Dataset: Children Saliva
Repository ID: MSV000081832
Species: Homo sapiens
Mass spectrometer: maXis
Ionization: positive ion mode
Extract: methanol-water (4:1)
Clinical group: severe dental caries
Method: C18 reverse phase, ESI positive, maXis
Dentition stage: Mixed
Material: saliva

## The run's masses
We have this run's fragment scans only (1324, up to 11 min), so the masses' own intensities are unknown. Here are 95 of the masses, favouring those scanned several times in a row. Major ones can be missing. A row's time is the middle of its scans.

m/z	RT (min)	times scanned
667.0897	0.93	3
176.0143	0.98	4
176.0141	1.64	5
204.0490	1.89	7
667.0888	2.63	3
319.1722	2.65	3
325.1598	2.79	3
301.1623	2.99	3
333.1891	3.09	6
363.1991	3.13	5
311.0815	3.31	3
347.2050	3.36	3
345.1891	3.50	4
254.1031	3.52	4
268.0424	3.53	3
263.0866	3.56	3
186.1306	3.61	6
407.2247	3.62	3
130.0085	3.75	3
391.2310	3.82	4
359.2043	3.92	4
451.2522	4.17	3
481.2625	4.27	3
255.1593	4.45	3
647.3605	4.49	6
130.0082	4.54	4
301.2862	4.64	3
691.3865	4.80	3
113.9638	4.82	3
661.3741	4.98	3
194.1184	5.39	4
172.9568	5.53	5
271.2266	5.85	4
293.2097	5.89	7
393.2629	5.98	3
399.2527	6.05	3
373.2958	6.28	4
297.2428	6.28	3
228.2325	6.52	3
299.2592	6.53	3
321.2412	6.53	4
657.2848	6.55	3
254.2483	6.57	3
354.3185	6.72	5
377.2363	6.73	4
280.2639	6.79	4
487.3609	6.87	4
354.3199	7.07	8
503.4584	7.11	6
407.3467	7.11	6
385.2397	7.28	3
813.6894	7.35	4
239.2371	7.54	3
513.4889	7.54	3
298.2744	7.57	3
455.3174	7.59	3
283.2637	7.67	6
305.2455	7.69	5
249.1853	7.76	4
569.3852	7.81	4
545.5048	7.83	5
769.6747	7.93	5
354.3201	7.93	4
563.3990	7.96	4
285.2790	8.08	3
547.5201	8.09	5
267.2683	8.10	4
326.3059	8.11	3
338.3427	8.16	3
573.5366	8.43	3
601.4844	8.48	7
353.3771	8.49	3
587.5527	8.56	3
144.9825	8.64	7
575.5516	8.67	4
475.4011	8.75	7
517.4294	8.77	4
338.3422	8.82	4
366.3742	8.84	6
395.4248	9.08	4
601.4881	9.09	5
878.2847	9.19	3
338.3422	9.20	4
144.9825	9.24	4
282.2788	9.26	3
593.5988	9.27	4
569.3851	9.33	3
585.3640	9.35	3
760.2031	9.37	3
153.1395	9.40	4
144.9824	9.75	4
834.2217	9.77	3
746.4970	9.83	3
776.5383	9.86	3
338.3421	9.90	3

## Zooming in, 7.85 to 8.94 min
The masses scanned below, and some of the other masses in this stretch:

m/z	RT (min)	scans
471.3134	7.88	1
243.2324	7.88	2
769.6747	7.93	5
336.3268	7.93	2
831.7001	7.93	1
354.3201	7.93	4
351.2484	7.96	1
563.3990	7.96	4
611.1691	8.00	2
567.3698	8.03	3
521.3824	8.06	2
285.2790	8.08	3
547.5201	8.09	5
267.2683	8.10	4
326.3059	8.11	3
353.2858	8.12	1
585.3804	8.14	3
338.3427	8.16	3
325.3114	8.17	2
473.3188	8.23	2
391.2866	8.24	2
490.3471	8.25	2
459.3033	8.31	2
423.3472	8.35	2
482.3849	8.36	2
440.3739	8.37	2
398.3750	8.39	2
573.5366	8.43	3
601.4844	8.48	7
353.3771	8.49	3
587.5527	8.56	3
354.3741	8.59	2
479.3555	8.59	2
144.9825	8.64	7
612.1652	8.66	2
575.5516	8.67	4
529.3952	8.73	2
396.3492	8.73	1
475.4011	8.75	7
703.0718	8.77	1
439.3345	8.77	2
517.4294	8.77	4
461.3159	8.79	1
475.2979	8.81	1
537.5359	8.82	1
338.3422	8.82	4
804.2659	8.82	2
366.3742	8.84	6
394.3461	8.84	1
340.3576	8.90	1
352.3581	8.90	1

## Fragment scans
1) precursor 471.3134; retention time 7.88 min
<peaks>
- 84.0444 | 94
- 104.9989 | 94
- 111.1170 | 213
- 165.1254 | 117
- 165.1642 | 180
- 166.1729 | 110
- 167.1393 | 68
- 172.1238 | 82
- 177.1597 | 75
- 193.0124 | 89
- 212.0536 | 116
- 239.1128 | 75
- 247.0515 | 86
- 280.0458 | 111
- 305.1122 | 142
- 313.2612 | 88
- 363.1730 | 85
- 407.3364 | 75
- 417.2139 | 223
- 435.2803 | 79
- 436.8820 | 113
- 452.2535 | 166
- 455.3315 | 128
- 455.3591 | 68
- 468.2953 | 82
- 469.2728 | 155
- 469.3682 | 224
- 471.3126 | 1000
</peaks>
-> By mass alone: 165.1642 C12H21+, 111.1170 C8H15+, 84.0444 C4H6NO+. Often a marker: 84.0444 (glutamate or glutamine fragment); isomers are possible.

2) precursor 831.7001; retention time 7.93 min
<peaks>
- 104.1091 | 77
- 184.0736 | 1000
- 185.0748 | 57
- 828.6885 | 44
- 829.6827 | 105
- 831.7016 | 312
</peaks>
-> Tentatively the lipid SM 42:1;O3 (C47H95N2O7P, [M+H]+). A better scan would help confirm this.
Fragment ions: 184.0736: C5H15NO4P+ | 831.7016: C47H96N2O7P+ (precursor)

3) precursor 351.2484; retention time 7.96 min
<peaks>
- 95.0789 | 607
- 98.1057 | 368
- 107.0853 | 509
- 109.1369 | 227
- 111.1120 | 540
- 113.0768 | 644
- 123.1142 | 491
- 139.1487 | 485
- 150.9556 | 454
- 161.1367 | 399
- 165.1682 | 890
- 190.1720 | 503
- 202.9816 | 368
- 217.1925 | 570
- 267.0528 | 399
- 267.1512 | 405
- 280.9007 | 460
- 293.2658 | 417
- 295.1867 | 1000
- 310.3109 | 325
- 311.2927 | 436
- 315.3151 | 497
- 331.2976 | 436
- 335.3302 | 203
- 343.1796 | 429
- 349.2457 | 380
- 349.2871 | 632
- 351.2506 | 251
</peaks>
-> Losses from the precursor: C4H8 to 295.1867. By mass alone: 139.1487 C10H19+, 107.0853 C8H11+.

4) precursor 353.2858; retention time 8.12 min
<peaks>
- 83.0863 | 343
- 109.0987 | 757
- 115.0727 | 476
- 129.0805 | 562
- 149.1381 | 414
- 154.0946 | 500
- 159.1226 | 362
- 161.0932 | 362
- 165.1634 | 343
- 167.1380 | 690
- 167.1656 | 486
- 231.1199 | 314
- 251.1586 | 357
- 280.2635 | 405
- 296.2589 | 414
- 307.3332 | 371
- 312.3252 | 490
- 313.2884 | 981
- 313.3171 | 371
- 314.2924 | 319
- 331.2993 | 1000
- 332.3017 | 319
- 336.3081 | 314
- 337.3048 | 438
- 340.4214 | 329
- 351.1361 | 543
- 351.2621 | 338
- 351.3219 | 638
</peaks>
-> By mass alone: 165.1634 C12H21+, 83.0863 C6H11+.

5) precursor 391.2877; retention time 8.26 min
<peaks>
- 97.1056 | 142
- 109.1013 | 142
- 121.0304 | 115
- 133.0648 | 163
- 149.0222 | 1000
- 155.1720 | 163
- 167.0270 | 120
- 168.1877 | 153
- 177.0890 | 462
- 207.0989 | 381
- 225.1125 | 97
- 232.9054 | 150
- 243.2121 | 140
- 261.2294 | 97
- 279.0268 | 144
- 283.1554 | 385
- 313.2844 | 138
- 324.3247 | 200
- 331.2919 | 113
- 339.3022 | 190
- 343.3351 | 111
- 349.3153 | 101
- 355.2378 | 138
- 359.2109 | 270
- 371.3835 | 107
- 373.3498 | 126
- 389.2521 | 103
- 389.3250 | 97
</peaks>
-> Composition C24H39O4+; not identified further. A better scan would help confirm this. Some main peaks are unassigned, so the spectrum may be mixed.

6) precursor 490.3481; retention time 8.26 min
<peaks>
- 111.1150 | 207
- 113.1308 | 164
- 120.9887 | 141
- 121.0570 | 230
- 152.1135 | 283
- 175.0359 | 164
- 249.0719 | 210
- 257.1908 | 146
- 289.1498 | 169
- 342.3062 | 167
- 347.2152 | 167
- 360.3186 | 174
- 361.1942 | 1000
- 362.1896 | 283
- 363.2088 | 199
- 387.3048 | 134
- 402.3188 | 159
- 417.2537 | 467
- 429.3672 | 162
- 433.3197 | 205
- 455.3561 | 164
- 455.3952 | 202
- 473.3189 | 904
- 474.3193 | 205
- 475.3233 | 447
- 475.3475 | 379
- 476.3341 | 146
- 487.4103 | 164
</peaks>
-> Ion formula probably C29H49NO3P+. A better scan would help confirm this.

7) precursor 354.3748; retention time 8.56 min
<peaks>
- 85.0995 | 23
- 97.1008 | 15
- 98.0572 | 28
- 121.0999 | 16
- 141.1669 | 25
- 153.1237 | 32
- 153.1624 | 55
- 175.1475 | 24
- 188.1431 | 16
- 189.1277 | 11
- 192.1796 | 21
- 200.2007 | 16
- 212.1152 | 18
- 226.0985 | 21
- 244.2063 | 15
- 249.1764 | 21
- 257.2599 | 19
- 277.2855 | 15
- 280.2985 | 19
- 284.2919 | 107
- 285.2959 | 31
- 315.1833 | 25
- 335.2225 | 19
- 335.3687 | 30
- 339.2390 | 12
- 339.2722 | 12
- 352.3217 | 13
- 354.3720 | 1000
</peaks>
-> Ion formula probably C23H48NO+. A better scan would help confirm this.

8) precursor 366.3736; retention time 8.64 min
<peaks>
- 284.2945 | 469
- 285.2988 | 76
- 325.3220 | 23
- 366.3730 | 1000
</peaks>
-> C24H48NO+; most likely C24H47NO as [M+H]+. No structure assigned. A better scan would help confirm this.
Fragment ions: 284.2945: C18H38NO+ (loss of C6H10) | 366.3730: C24H48NO+ (precursor)
Ranked candidates for C24H47NO [M+H]+: N-cyclohexyloctadecanamide, CCCCCCCCCCCCCCCCCC(=O)NC1CCCCC1: 33% | something else: 67%

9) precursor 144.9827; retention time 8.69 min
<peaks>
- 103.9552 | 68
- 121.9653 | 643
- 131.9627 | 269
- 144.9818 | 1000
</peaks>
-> Reads as inorganic or metal-containing ion.

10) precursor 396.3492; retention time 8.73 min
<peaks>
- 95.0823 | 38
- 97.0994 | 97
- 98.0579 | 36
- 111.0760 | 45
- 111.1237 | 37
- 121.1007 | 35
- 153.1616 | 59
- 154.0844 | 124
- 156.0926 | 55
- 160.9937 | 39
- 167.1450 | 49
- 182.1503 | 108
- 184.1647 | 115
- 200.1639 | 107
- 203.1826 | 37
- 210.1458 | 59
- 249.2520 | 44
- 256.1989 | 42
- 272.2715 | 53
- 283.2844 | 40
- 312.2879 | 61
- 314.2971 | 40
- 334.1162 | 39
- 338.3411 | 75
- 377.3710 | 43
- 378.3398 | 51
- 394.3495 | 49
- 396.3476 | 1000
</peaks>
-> Ion formula probably C24H46NO3+.

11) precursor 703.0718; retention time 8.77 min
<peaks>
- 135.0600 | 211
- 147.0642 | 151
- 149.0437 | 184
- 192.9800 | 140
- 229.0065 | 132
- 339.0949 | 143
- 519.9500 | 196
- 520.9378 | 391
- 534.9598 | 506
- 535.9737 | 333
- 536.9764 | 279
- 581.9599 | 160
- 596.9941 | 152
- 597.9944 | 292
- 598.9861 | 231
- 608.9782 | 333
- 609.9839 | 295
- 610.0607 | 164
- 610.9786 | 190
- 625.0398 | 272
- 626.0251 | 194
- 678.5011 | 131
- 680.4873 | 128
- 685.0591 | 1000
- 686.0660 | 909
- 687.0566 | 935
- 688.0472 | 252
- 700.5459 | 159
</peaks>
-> Losses from the precursor: H2O to 685.0591.

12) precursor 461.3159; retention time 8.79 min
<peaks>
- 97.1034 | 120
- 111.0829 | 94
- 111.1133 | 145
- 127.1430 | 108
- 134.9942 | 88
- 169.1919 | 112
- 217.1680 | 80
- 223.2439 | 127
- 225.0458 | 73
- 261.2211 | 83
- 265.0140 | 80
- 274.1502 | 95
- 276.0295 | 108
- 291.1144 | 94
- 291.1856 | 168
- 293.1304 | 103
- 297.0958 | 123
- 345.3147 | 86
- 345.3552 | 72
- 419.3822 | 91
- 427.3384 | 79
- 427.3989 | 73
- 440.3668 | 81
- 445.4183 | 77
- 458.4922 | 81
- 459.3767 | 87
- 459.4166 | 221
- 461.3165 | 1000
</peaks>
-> Composition C26H47NaO3P+; not identified further. This ion alone may not settle the call.

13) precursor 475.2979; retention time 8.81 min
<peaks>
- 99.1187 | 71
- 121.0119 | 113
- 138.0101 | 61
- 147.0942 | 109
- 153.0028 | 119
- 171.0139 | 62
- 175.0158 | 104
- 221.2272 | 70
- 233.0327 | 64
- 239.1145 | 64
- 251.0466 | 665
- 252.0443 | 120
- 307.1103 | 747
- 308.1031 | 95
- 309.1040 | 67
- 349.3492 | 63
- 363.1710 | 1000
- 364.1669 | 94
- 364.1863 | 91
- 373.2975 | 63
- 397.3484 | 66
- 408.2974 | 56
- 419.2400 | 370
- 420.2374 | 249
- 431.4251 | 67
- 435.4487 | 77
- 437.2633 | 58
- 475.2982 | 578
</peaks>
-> Ion formula probably C28H44O4P+.
Fragment ions: 175.0158: C6H8O4P+ | 221.2272: C16H29+ | 251.0466: C12H12O4P+ | 307.1103: C16H20O4P+ | 363.1710: C20H28O4P+ | 475.2982: C28H44O4P+ (precursor)
Ranked candidates for C28H43O4P [M+H]+: CC(C)(C)CC(C)(C)c1ccc(OP(=O)(O)Oc2ccc(C(C)(C)CC(C)(C)C)cc2)cc1: 14% | bis(2,4-ditert-butylphenyl) hydrogen phosphate, CC(C)(C)c1ccc(OP(=O)(O)Oc2ccc(C(C)(C)C)cc2C(C)(C)C)c(C(C)(C)C)c1: 7% | 2-hexyldecyl diphenyl phosphate, CCCCCCCCC(CCCCCC)COP(=O)(Oc1ccccc1)Oc1ccccc1: 6% | something else: 73%

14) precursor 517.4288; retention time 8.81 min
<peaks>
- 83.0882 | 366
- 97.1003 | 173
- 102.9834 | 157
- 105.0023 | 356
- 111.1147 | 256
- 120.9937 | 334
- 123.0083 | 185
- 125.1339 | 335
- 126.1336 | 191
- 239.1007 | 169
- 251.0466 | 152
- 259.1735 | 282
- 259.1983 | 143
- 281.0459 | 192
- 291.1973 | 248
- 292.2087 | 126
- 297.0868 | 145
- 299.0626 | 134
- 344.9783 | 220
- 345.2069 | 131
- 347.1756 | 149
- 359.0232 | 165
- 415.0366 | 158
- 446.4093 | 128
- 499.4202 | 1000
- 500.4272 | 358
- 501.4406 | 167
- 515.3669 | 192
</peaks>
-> Ion formula probably C33H57O4+. A better scan would help confirm this. Some main peaks are unassigned, so the spectrum may be mixed.

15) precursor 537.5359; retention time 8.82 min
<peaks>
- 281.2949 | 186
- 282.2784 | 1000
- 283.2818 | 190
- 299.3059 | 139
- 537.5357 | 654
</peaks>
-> [M+H]+ of C34H68N2O2; a weak lead is N-[2-(hexadecanoylamino)ethyl]hexadecanamide, CCCCCCCCCCCCCCCC(=O)NCCNC(=O)CCCCCCCCCCCCCCC or something close to it.
Fragment ions: 281.2949: C18H37N2+ | 282.2784: C18H36NO+ | 299.3059: C18H39N2O+ | 537.5357: C34H69N2O2+ (precursor)

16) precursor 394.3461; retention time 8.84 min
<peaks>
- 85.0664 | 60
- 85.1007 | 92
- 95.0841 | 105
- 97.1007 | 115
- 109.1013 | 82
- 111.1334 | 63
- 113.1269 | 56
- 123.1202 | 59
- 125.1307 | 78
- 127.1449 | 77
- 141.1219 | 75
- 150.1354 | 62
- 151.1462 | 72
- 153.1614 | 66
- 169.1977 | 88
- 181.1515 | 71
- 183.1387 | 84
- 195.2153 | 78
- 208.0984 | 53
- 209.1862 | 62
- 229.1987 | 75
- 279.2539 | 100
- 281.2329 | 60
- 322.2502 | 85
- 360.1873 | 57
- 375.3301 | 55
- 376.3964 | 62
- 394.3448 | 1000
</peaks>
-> By mass alone: 109.1013 C8H13+, 97.1007 C7H13+, 85.1007 C6H13+.

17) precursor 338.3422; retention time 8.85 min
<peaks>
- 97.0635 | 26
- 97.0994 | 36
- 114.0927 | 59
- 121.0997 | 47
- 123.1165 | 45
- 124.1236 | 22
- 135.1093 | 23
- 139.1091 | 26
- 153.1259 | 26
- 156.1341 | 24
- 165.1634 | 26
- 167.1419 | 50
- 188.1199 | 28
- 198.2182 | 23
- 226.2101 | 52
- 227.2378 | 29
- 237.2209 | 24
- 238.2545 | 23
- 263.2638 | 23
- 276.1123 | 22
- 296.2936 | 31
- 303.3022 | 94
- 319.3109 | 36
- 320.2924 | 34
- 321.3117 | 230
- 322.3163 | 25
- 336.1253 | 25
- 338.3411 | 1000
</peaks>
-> Composition C22H44NO+; not identified further. A better scan would help confirm this.

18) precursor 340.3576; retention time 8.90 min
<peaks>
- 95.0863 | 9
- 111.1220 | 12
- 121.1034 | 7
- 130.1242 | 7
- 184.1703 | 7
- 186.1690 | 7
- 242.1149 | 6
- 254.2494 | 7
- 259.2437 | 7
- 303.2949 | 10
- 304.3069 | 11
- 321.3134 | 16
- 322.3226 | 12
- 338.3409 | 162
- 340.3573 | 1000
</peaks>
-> Ion formula probably C22H46NO+.

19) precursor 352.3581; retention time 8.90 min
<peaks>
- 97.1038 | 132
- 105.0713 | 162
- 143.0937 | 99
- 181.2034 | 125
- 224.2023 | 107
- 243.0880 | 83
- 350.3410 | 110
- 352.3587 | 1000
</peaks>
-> Ion formula probably C23H46NO+.

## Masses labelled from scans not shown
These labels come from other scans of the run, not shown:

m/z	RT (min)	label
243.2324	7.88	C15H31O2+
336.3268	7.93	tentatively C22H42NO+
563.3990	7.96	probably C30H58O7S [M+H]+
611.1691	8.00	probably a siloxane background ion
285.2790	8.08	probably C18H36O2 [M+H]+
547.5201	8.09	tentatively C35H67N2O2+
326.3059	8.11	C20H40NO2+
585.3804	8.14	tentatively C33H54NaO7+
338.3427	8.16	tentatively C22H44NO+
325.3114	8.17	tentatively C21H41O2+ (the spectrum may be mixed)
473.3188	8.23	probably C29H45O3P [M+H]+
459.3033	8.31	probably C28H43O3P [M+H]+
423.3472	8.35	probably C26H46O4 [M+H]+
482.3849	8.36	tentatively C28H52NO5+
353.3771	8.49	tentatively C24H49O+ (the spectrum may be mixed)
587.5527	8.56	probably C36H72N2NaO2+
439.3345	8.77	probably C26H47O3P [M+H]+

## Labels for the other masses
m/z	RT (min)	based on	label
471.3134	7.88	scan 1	unlabelled
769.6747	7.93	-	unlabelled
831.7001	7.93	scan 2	tentatively SM 42:1;O3, C47H95N2O7P [M+H]+
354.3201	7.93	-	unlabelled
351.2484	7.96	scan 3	unlabelled
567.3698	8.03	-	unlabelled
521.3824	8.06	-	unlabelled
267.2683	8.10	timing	probably [M+H-H2O]+ of the molecule that gives 285.2790 (C18H36O2)
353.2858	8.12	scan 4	unlabelled
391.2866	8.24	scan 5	probably C24H39O4+ (the spectrum may be mixed)
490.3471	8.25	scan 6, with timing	probably [M+NH4]+ of the molecule that gives 473.3188 (C29H45O3P)
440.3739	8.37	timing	probably [M+NH4]+ of the molecule that gives 423.3472 (C26H46O4)
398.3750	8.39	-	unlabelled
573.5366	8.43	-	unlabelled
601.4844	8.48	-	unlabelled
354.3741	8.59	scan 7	tentatively C23H48NO+
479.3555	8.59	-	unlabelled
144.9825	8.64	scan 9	probably an inorganic or metal-containing ion
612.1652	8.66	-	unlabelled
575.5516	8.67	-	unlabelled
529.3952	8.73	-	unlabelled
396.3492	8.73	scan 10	tentatively C24H46NO3+
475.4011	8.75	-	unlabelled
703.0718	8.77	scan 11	unlabelled
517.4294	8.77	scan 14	tentatively C33H57O4+ (the spectrum may be mixed)
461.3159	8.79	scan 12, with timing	probably [M+Na]+ of the molecule that gives 439.3345 (C26H47O3P)
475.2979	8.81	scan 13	tentatively C28H44O4P+
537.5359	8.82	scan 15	tentatively N-[2-(hexadecanoylamino)ethyl]hexadecanamide or an isomer, C34H68N2O2 [M+H]+, usually a lab contaminant
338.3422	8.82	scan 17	probably C22H44NO+
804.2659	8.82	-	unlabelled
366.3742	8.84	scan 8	probably C24H47NO [M+H]+
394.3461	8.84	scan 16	unlabelled
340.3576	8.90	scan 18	tentatively C22H46NO+
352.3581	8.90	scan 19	tentatively C23H46NO+

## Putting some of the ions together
- At 8.08 min, 2 masses probably come from one molecule, C18H36O2: 285.2790 [M+H]+ and 267.2683 [M+H-H2O]+.
- At 8.23 min, 2 masses probably come from one molecule, C29H45O3P: 473.3188 [M+H]+ and 490.3471 [M+NH4]+.
- At 8.35 min, 2 masses probably come from one molecule, C26H46O4: 423.3472 [M+H]+ and 440.3739 [M+NH4]+.
- At 8.77 min, 2 masses probably come from one molecule, C26H47O3P: 439.3345 [M+H]+ and 461.3159 [M+Na]+.